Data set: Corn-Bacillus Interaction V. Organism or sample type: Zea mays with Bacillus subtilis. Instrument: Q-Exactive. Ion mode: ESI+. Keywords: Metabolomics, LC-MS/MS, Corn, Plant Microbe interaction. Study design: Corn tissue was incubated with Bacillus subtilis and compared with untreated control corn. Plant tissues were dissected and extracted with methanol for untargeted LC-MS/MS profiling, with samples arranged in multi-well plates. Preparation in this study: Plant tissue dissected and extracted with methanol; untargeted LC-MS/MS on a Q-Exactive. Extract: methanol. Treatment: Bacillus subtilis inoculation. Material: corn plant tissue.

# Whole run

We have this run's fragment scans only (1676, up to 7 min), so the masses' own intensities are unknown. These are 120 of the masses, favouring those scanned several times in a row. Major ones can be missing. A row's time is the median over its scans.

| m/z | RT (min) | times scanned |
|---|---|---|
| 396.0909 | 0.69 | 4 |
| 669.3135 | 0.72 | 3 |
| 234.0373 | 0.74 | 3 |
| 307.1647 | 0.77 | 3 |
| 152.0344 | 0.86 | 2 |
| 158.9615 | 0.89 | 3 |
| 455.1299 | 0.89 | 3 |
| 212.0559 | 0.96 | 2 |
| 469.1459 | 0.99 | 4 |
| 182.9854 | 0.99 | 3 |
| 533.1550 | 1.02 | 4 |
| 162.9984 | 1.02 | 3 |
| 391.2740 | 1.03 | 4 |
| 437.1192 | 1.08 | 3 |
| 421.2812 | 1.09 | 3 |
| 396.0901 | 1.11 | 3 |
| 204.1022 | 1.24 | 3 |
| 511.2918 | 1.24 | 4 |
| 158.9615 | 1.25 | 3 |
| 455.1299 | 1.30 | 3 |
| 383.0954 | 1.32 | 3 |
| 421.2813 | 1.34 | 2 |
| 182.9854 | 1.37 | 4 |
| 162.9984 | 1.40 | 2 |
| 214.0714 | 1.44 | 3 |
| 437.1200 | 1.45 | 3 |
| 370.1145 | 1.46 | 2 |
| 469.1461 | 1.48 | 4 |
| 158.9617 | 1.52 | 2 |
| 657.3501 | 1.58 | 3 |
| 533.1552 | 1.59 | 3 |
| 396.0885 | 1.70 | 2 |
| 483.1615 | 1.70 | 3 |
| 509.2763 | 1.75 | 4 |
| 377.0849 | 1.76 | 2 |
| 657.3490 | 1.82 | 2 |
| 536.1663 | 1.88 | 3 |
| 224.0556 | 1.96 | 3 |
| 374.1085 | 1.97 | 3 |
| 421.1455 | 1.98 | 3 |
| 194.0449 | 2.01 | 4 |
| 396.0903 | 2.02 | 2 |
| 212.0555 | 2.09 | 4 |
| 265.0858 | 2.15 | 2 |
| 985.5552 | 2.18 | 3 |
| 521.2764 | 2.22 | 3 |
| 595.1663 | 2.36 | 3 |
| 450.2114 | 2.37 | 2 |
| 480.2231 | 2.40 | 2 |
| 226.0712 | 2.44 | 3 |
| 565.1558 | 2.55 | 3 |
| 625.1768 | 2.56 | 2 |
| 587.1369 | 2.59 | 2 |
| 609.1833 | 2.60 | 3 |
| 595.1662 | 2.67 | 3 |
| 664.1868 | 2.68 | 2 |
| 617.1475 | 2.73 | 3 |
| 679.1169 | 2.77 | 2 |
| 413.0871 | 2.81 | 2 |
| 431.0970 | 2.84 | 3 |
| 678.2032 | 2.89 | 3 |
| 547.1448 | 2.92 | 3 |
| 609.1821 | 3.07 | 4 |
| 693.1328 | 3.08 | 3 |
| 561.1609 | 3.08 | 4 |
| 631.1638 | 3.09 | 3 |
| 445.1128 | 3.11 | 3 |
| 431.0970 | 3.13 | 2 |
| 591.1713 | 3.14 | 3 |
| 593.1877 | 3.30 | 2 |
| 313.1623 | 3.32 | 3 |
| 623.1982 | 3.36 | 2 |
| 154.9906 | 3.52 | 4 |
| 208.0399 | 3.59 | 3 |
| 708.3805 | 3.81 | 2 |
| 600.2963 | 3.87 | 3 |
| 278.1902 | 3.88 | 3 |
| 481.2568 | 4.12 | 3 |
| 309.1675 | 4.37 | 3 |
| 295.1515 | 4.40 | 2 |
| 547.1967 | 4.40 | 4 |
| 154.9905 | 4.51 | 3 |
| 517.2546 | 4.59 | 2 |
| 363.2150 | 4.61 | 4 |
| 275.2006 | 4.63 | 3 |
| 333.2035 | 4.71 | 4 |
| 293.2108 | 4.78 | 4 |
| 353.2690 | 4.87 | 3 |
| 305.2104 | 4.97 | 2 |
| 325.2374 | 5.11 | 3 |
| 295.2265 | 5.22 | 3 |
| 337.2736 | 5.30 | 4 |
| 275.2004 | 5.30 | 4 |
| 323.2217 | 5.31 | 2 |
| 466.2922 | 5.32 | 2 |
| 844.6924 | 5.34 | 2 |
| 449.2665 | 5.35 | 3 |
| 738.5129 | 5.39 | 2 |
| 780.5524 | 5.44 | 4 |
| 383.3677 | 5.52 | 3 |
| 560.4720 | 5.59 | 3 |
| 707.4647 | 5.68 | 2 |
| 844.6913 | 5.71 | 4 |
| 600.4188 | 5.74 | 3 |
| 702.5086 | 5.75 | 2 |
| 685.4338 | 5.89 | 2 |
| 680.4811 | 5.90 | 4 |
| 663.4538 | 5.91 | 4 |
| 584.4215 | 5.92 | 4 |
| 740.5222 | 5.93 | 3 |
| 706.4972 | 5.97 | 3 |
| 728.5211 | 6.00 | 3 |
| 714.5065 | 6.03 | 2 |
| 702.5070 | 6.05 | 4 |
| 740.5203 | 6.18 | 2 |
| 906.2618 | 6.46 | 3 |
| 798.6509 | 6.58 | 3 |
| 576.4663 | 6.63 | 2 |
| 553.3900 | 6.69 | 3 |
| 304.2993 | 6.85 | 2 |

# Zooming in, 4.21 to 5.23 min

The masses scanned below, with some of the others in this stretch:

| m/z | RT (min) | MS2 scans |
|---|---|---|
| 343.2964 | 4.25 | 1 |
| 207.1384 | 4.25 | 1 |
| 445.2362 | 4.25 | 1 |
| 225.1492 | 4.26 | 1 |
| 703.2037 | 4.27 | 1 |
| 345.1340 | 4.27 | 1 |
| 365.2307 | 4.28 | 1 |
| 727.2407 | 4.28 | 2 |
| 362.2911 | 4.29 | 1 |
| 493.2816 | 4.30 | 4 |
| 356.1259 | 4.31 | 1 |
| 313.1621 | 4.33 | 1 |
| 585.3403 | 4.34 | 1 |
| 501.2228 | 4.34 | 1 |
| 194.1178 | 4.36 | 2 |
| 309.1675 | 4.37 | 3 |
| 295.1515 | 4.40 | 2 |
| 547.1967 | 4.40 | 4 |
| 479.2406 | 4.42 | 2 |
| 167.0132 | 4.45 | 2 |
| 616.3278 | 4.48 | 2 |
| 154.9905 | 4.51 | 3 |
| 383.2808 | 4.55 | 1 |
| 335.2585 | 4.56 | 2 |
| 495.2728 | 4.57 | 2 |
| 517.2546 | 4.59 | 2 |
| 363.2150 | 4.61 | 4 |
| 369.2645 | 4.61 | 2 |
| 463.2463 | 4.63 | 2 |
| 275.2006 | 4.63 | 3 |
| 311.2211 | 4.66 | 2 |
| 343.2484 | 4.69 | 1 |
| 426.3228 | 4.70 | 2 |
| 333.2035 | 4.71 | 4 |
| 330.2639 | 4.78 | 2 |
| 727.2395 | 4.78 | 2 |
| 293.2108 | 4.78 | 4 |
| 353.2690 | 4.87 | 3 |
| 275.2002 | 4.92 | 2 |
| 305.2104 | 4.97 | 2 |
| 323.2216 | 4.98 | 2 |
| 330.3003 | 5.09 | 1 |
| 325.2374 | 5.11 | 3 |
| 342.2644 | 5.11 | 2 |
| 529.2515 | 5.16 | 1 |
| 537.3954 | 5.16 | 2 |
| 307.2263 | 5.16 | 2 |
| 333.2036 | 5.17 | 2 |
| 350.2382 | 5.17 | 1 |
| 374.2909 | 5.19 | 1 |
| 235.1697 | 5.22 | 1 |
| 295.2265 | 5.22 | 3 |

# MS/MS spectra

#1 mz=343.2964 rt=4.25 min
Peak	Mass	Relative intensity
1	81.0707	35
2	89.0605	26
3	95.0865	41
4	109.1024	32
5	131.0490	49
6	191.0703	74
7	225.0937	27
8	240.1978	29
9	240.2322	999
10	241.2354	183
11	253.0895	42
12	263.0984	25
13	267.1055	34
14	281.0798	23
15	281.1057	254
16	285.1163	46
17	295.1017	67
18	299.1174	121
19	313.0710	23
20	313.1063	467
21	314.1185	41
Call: The ion is C19H39N2O3+. Some main peaks are unassigned, so the spectrum may be mixed.

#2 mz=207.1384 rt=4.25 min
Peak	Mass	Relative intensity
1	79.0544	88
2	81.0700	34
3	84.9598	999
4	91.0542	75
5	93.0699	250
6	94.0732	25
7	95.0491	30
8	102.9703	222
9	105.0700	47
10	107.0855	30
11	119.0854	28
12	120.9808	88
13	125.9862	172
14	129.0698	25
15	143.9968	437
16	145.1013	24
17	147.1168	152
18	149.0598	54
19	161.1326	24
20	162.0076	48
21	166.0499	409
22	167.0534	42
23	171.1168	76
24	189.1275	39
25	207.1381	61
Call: The ion is C13H19O2+. Some main peaks are unassigned, so the spectrum may be mixed.

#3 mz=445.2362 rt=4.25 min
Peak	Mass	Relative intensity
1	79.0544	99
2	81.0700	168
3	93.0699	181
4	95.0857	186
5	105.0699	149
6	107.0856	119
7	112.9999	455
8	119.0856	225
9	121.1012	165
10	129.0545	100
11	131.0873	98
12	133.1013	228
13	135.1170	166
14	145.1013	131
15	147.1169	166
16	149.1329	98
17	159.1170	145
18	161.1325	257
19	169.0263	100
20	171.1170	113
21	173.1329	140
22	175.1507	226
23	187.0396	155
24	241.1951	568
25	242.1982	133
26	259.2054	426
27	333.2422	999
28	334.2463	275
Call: C22H38O7P+; most likely C22H37O7P as [M+H]+. No structure assigned. Confidence 0.85.
Ranked candidates for C22H37O7P [M+H]+:
- CCC=CCC=CCC=CCC=CCCCCC(=O)OCC(O)COP(=O)(O)OC (in silico) 8%
- CCC=CCC=CCC=CCC=CCCCCC(=O)OC(CO)COP(=O)(O)OC (in silico) 3%
- something else 89%
Assigned peaks:
- 79.0544 = C6H7+
- 81.0700 = C6H9+
- 93.0699 = C7H9+
- 95.0857 = C7H11+
- 105.0699 = C8H9+
- 107.0856 = C8H11+
- 112.9999 = CH6O4P+
- 119.0856 = C9H11+
- 121.1012 = C9H13+
- 129.0545 = C6H9O3+
- 133.1013 = C10H13+
- 135.1170 = C10H15+
- 145.1013 = C11H13+
- 147.1169 = C11H15+
- 149.1329 = C11H17+
- 159.1170 = C12H15+
- 161.1325 = C12H17+
- 169.0263 = C4H10O5P+
- 171.1170 = C13H15+
- 173.1329 = C13H17+
- 187.0396 = C11H7O3+
- 241.1951 = C18H25+
- 259.2054 = C18H27O+
- 333.2422 = C21H33O3+

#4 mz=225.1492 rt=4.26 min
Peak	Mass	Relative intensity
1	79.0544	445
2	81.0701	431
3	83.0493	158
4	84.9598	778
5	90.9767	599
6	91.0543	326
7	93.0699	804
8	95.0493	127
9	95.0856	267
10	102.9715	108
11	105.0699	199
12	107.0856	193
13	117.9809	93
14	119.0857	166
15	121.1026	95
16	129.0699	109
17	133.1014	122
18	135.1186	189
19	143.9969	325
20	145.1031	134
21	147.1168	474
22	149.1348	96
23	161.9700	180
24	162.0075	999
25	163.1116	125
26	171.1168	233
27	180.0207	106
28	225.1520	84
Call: Tentative composition C13H21O3+. Confidence 0.63.
Assigned peaks:
- 79.0544 = C6H7+
- 81.0701 = C6H9+
- 83.0493 = C5H7O+
- 91.0543 = C7H7+
- 93.0699 = C7H9+
- 95.0493 = C6H7O+
- 95.0856 = C7H11+
- 105.0699 = C8H9+
- 107.0856 = C8H11+
- 119.0857 = C9H11+
- 129.0699 = C10H9+
- 133.1014 = C10H13+ (loss of C3H8O3)
- 147.1168 = C11H15+ (loss of C2H6O3)
- 163.1116 = C11H15O+ (loss of C2H6O2)
- 171.1168 = C13H15+ (loss of 3 H2O)

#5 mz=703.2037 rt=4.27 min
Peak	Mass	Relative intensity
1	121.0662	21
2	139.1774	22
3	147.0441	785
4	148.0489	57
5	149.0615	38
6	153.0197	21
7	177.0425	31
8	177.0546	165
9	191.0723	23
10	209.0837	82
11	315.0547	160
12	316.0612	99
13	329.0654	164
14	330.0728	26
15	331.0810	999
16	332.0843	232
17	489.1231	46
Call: Tentative composition C37H35O14+. Confidence 0.51.
Assigned peaks:
- 147.0441 = C9H7O2+
- 177.0546 = C10H9O3+
- 315.0547 = C9H15O12+
- 329.0654 = C17H13O7+
- 331.0810 = C17H15O7+
- 489.1231 = C20H25O14+

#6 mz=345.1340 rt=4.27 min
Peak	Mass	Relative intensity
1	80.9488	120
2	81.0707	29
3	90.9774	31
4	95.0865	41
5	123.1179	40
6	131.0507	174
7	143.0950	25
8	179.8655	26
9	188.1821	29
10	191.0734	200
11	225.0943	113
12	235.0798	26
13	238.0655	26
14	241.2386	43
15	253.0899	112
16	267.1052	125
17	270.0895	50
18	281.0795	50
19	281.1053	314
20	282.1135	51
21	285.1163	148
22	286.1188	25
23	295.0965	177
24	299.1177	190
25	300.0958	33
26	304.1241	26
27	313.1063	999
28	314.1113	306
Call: The ion is C19H21O6+. This scan alone may not settle the call. Some main peaks are unassigned, so the spectrum may be mixed.

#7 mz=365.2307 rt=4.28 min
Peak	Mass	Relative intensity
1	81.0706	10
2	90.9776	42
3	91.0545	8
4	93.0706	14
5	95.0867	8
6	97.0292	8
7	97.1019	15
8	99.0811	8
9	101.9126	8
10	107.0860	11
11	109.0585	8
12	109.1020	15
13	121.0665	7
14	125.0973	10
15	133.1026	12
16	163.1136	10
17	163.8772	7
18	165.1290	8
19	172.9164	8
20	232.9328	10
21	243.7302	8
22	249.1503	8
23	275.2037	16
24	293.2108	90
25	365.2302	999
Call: Small ions: 109.1020 C8H13+, 107.0860 C8H11+, 99.0811 C6H11O+, 97.1019 C7H13+, 97.0292 C5H5O2+, 93.0706 C7H9+, 91.0545 C7H7+, 81.0706 C6H9+.

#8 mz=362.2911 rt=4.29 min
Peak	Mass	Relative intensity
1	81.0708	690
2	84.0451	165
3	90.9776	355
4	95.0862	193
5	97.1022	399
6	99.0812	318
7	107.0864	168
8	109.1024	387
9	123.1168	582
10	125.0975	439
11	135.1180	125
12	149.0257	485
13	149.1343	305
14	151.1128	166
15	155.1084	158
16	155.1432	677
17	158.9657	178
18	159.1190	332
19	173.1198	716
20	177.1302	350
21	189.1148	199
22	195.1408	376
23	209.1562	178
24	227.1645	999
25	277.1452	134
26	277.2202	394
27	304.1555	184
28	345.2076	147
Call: The ion is C19H40NO5+. This scan alone may not settle the call.

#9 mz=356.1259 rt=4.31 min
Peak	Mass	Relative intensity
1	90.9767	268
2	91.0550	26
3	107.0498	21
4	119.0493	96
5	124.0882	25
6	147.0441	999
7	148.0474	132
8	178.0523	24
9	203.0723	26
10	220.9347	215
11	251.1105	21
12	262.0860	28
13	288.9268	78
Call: Ranked ion formulas (unconfirmed): C16H20F2N3O2S+ 0.27.

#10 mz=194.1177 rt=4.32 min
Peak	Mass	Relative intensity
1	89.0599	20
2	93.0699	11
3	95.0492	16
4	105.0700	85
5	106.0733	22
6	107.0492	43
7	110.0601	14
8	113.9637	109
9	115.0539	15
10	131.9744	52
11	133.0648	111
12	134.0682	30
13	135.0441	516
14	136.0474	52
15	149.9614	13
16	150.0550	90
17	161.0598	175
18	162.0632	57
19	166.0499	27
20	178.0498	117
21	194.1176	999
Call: C11H16NO2+; most likely C11H15NO2 as [M+H]+. No structure assigned. Confidence 0.71.
Assigned peaks:
- 105.0700 = C8H9+ (loss of C3H7NO2)
- 107.0492 = C7H7O+ (loss of C4H9NO)
- 133.0648 = C9H9O+ (loss of C2H7NO)
- 135.0441 = C8H7O2+ (loss of C3H9N)
- 150.0550 = C8H8NO2+ (loss of C3H8)
- 194.1176 = C11H16NO2+ (precursor)

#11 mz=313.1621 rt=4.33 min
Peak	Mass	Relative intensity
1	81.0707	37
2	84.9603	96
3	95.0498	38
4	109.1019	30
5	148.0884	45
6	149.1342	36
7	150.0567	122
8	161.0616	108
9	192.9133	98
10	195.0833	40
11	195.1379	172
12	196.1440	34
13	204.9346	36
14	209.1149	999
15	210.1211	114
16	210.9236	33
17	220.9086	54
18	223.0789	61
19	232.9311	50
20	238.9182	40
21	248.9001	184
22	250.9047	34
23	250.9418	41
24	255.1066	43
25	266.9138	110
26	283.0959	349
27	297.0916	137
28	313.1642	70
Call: Tentative composition C14H26NaO6+. This ion alone may not settle the call. Confidence 0.74.
Assigned peaks:
- 195.1379 = C12H19O2+
- 209.1149 = C10H18NaO3+
- 313.1642 = C14H26NaO6+ (precursor)

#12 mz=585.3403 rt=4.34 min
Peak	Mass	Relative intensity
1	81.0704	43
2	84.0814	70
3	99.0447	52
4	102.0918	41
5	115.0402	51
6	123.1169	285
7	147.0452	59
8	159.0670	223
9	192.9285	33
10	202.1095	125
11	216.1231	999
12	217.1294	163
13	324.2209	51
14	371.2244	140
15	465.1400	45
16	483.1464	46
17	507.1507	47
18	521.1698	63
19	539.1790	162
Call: Small ions: 123.1169 C9H15+, 99.0447 C5H7O2+, 84.0814 C5H10N+.

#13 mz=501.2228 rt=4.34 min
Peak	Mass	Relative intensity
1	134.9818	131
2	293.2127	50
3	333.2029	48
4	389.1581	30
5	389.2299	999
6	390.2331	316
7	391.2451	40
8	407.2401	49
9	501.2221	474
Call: Tentative composition C22H39NaO9P+. This ion alone may not settle the call. Confidence 0.50.
Assigned peaks:
- 134.9818 = CH5NaO4P+
- 293.2127 = C18H29O3+
- 333.2029 = C18H30NaO4+
- 407.2401 = C21H36NaO6+ (loss of CH3O3P)
- 501.2221 = C22H39NaO9P+ (precursor)

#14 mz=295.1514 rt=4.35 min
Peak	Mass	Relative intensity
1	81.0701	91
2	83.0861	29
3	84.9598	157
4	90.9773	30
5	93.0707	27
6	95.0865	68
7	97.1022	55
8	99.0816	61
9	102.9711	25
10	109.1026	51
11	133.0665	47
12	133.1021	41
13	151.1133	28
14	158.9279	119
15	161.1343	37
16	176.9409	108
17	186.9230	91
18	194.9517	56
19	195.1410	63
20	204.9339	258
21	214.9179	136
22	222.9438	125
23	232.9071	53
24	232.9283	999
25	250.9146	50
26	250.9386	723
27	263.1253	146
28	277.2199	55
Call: C14H24NaO5+; most likely C14H24O5 as [M+Na]+. No structure assigned. Some main peaks are unassigned, so the spectrum may be mixed.

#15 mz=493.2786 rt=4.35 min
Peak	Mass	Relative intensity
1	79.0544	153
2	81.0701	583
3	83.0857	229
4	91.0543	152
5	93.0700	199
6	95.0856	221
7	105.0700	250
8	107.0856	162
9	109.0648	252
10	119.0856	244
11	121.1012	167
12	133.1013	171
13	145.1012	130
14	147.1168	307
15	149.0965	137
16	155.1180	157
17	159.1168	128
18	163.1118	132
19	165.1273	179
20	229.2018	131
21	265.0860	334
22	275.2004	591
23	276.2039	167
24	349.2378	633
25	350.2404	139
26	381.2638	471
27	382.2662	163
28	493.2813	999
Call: C28H37N4O4+; most likely C28H36N4O4 as [M+H]+. No structure assigned. This scan alone may not settle the call. Confidence 0.71.
Ranked candidates for C28H36N4O4 [M+H]+:
- O=C1C2c3cc(ccc3OC2c2ccc(O)cc2)C2CC(O)=NCCCN1CCCCNCCCN2 22%
- O=C1CC2NCCCNCCCCN(CCCN1)C(=O)C=Cc1ccc(O)c(c1)Oc1ccc2cc1 7%
- O=C1CC2NCCCNCCCCN(CCCN1)C(=O)C1c3c(cccc32)OC1c1ccc(O)cc1 7%
- O=C1CC2NCCCCNCCCN(CCCN1)C(=O)C1c3cc2ccc3OC1c1ccc(O)cc1 4%
- something else 60%
Assigned peaks:
- 79.0544 = C6H7+
- 81.0701 = C6H9+
- 83.0857 = C6H11+
- 91.0543 = C7H7+
- 93.0700 = C7H9+
- 95.0856 = C7H11+
- 105.0700 = C8H9+
- 107.0856 = C8H11+
- 109.0648 = C7H9O+
- 119.0856 = C9H11+
- 121.1012 = C9H13+
- 133.1013 = C10H13+
- 145.1012 = C11H13+
- 147.1168 = C11H15+
- 149.0965 = C10H13O+
- 155.1180 = C8H15N2O+
- 159.1168 = C12H15+
- 163.1118 = C11H15O+
- 165.1273 = C11H17O+
- 229.2018 = C11H25N4O+
- 265.0860 = C17H13O3+
- 275.2004 = C18H27O2+
- 381.2638 = C23H33N4O+
- 493.2813 = C28H37N4O4+ (precursor)

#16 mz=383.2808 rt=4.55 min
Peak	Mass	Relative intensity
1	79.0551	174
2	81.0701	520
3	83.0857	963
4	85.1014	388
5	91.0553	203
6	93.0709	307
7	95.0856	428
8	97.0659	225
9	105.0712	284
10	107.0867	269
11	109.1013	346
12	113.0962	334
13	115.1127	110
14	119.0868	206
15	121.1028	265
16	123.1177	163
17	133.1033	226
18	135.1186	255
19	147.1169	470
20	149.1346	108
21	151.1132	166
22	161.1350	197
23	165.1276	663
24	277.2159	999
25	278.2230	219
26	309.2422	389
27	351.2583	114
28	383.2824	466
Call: The ion is C22H39O5+. Confidence 0.99.
Assigned peaks:
- 79.0551 = C6H7+
- 81.0701 = C6H9+
- 83.0857 = C6H11+
- 85.1014 = C6H13+
- 93.0709 = C7H9+
- 95.0856 = C7H11+
- 109.1013 = C8H13+
- 113.0962 = C7H13O+
- 115.1127 = C7H15O+
- 123.1177 = C9H15+
- 147.1169 = C11H15+
- 165.1276 = C11H17O+
- 277.2159 = C18H29O2+
- 278.2230 = C18H30O2+•
- 309.2422 = C19H33O3+ (loss of C3H6O2)
- 383.2824 = C22H39O5+ (precursor)

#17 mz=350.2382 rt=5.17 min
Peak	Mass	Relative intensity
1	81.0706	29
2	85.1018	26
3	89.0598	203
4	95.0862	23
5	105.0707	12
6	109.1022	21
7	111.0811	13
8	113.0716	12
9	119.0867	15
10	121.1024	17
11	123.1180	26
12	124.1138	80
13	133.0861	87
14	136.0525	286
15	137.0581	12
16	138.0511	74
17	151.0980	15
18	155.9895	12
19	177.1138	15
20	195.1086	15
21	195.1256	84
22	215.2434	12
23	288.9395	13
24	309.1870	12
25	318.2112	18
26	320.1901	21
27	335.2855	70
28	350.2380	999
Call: Small ions: 133.0861 C6H13O3+, 95.0862 C7H11+, 89.0598 C4H9O2+, 85.1018 C6H13+, 81.0706 C6H9+. Possible markers: 133.0861 (polyethylene glycol unit), 89.0598 (polyethylene glycol unit).

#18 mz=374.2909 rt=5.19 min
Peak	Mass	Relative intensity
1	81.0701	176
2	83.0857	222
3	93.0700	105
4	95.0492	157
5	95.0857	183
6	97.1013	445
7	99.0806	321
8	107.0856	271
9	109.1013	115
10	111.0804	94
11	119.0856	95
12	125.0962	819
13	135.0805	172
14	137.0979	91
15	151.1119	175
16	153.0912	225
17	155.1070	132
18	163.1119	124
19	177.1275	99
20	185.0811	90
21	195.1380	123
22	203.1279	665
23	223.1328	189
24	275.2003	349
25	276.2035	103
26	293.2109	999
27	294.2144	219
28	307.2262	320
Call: C20H40NO5+; most likely C20H36O5 as [M+NH4]+. No structure assigned. Confidence 0.99.
Ranked candidates for C20H36O5 [M+NH4]+:
- CCCCCC(O)C(C=CC(=O)CCCCCCCC(=O)OC)OC (in silico) 6%
- methyl 9-hydroxy-10-methoxy-13-oxooctadec-11-enoate, CCCCCC(=O)C=CC(OC)C(O)CCCCCCCC(=O)OC 4%
- something else 90%
Assigned peaks:
- 81.0701 = C6H9+
- 83.0857 = C6H11+
- 93.0700 = C7H9+
- 95.0492 = C6H7O+
- 95.0857 = C7H11+
- 97.1013 = C7H13+
- 99.0806 = C6H11O+
- 107.0856 = C8H11+
- 109.1013 = C8H13+
- 111.0804 = C7H11O+
- 119.0856 = C9H11+
- 125.0962 = C8H13O+
- 135.0805 = C9H11O+
- 151.1119 = C10H15O+
- 153.0912 = C9H13O2+
- 155.1070 = C9H15O2+
- 163.1119 = C11H15O+
- 177.1275 = C12H17O+
- 185.0811 = C9H13O4+
- 195.1380 = C12H19O2+
- 203.1279 = C10H19O4+
- 275.2003 = C18H27O2+
- 293.2109 = C18H29O3+
- 307.2262 = C19H31O3+

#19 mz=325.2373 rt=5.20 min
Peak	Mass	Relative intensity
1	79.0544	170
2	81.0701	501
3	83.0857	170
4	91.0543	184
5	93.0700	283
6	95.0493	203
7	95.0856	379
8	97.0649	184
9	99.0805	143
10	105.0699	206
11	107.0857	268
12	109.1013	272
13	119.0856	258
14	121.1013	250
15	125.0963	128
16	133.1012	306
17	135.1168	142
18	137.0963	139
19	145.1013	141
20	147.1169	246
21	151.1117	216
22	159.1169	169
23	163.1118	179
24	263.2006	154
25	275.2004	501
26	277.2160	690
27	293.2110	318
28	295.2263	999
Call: The ion is C19H33O4+. Confidence 1.00.
Assigned peaks:
- 79.0544 = C6H7+
- 81.0701 = C6H9+
- 83.0857 = C6H11+
- 91.0543 = C7H7+
- 93.0700 = C7H9+
- 95.0493 = C6H7O+
- 95.0856 = C7H11+
- 97.0649 = C6H9O+
- 99.0805 = C6H11O+
- 105.0699 = C8H9+
- 107.0857 = C8H11+
- 109.1013 = C8H13+
- 119.0856 = C9H11+
- 121.1013 = C9H13+
- 125.0963 = C8H13O+
- 133.1012 = C10H13+
- 135.1168 = C10H15+
- 137.0963 = C9H13O+
- 145.1013 = C11H13+
- 147.1169 = C11H15+
- 151.1117 = C10H15O+
- 159.1169 = C12H15+
- 163.1118 = C11H15O+
- 263.2006 = C17H27O2+ (loss of C2H6O2)
- 275.2004 = C18H27O2+
- 277.2160 = C18H29O2+ (loss of CH4O2)
- 293.2110 = C18H29O3+ (loss of CH4O)
- 295.2263 = C18H31O3+ (loss of CH2O)

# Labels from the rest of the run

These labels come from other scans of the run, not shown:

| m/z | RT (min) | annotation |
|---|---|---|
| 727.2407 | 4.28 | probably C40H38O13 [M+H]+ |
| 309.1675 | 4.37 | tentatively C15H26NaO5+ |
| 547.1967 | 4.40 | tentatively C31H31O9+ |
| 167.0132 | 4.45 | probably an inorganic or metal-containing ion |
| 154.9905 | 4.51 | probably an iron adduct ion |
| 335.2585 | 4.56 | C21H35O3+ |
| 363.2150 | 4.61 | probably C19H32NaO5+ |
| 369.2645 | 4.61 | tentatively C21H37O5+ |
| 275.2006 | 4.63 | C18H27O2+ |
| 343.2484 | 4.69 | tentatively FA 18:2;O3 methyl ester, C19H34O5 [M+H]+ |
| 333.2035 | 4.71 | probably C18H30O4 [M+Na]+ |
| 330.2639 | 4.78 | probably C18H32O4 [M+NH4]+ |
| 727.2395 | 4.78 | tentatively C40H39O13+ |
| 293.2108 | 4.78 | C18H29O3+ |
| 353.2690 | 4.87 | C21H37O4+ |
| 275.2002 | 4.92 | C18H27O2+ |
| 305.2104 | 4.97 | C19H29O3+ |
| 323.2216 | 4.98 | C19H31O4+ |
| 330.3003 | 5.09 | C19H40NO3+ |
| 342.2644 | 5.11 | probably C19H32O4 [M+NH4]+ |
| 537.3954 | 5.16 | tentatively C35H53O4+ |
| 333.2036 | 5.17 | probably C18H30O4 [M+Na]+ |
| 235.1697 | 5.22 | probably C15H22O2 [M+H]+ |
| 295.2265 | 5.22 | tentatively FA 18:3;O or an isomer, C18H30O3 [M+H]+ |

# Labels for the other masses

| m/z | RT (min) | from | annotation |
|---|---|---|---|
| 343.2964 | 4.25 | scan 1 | probably C19H39N2O3+ (the spectrum may be mixed) |
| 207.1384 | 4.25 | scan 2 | probably C13H19O2+ (the spectrum may be mixed) |
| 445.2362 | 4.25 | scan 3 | probably C22H37O7P [M+H]+ |
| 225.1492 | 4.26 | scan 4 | tentatively C13H21O3+ |
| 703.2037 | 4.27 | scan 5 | tentatively C37H35O14+ |
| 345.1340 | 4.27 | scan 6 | probably C19H21O6+ (the spectrum may be mixed) |
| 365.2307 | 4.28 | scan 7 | no label |
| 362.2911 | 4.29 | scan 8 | probably C19H40NO5+ |
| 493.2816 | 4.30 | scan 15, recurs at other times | probably C28H36N4O4 [M+H]+ (perhaps background, or a peak's tail) |
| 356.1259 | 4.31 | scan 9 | no label |
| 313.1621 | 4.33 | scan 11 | tentatively C14H26NaO6+ |
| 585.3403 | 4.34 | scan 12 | no label |
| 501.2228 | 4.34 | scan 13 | tentatively C22H39NaO9P+ |
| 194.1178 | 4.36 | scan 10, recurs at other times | probably C11H15NO2 [M+H]+ (perhaps background, or a peak's tail) |
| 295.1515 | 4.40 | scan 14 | probably C14H24O5 [M+Na]+ (the spectrum may be mixed) |
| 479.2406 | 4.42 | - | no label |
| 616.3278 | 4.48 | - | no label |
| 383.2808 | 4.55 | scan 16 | C22H39O5+ |
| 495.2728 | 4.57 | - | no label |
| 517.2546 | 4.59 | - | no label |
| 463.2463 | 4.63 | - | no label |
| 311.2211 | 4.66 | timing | probably [M+H]+ of the molecule that gives 333.2035 (C18H30O4) |
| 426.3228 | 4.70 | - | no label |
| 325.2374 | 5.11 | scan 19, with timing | probably [M+H]+ of the molecule that gives 342.2644 (C19H32O4) |
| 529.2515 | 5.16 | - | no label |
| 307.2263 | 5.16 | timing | probably [M+H-H2O]+ of the molecule that gives 342.2644 (C19H32O4) |
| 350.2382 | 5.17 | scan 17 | no label |
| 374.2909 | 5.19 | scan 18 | probably C20H36O5 [M+NH4]+ |

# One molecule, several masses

- At 4.71 min, 2 masses probably come from one molecule, C18H30O4: 333.2035 [M+Na]+ and 311.2211 [M+H]+.
- At 5.11 min, 3 masses probably come from one molecule, C19H32O4: 342.2644 [M+NH4]+, 325.2374 [M+H]+ and 307.2263 [M+H-H2O]+.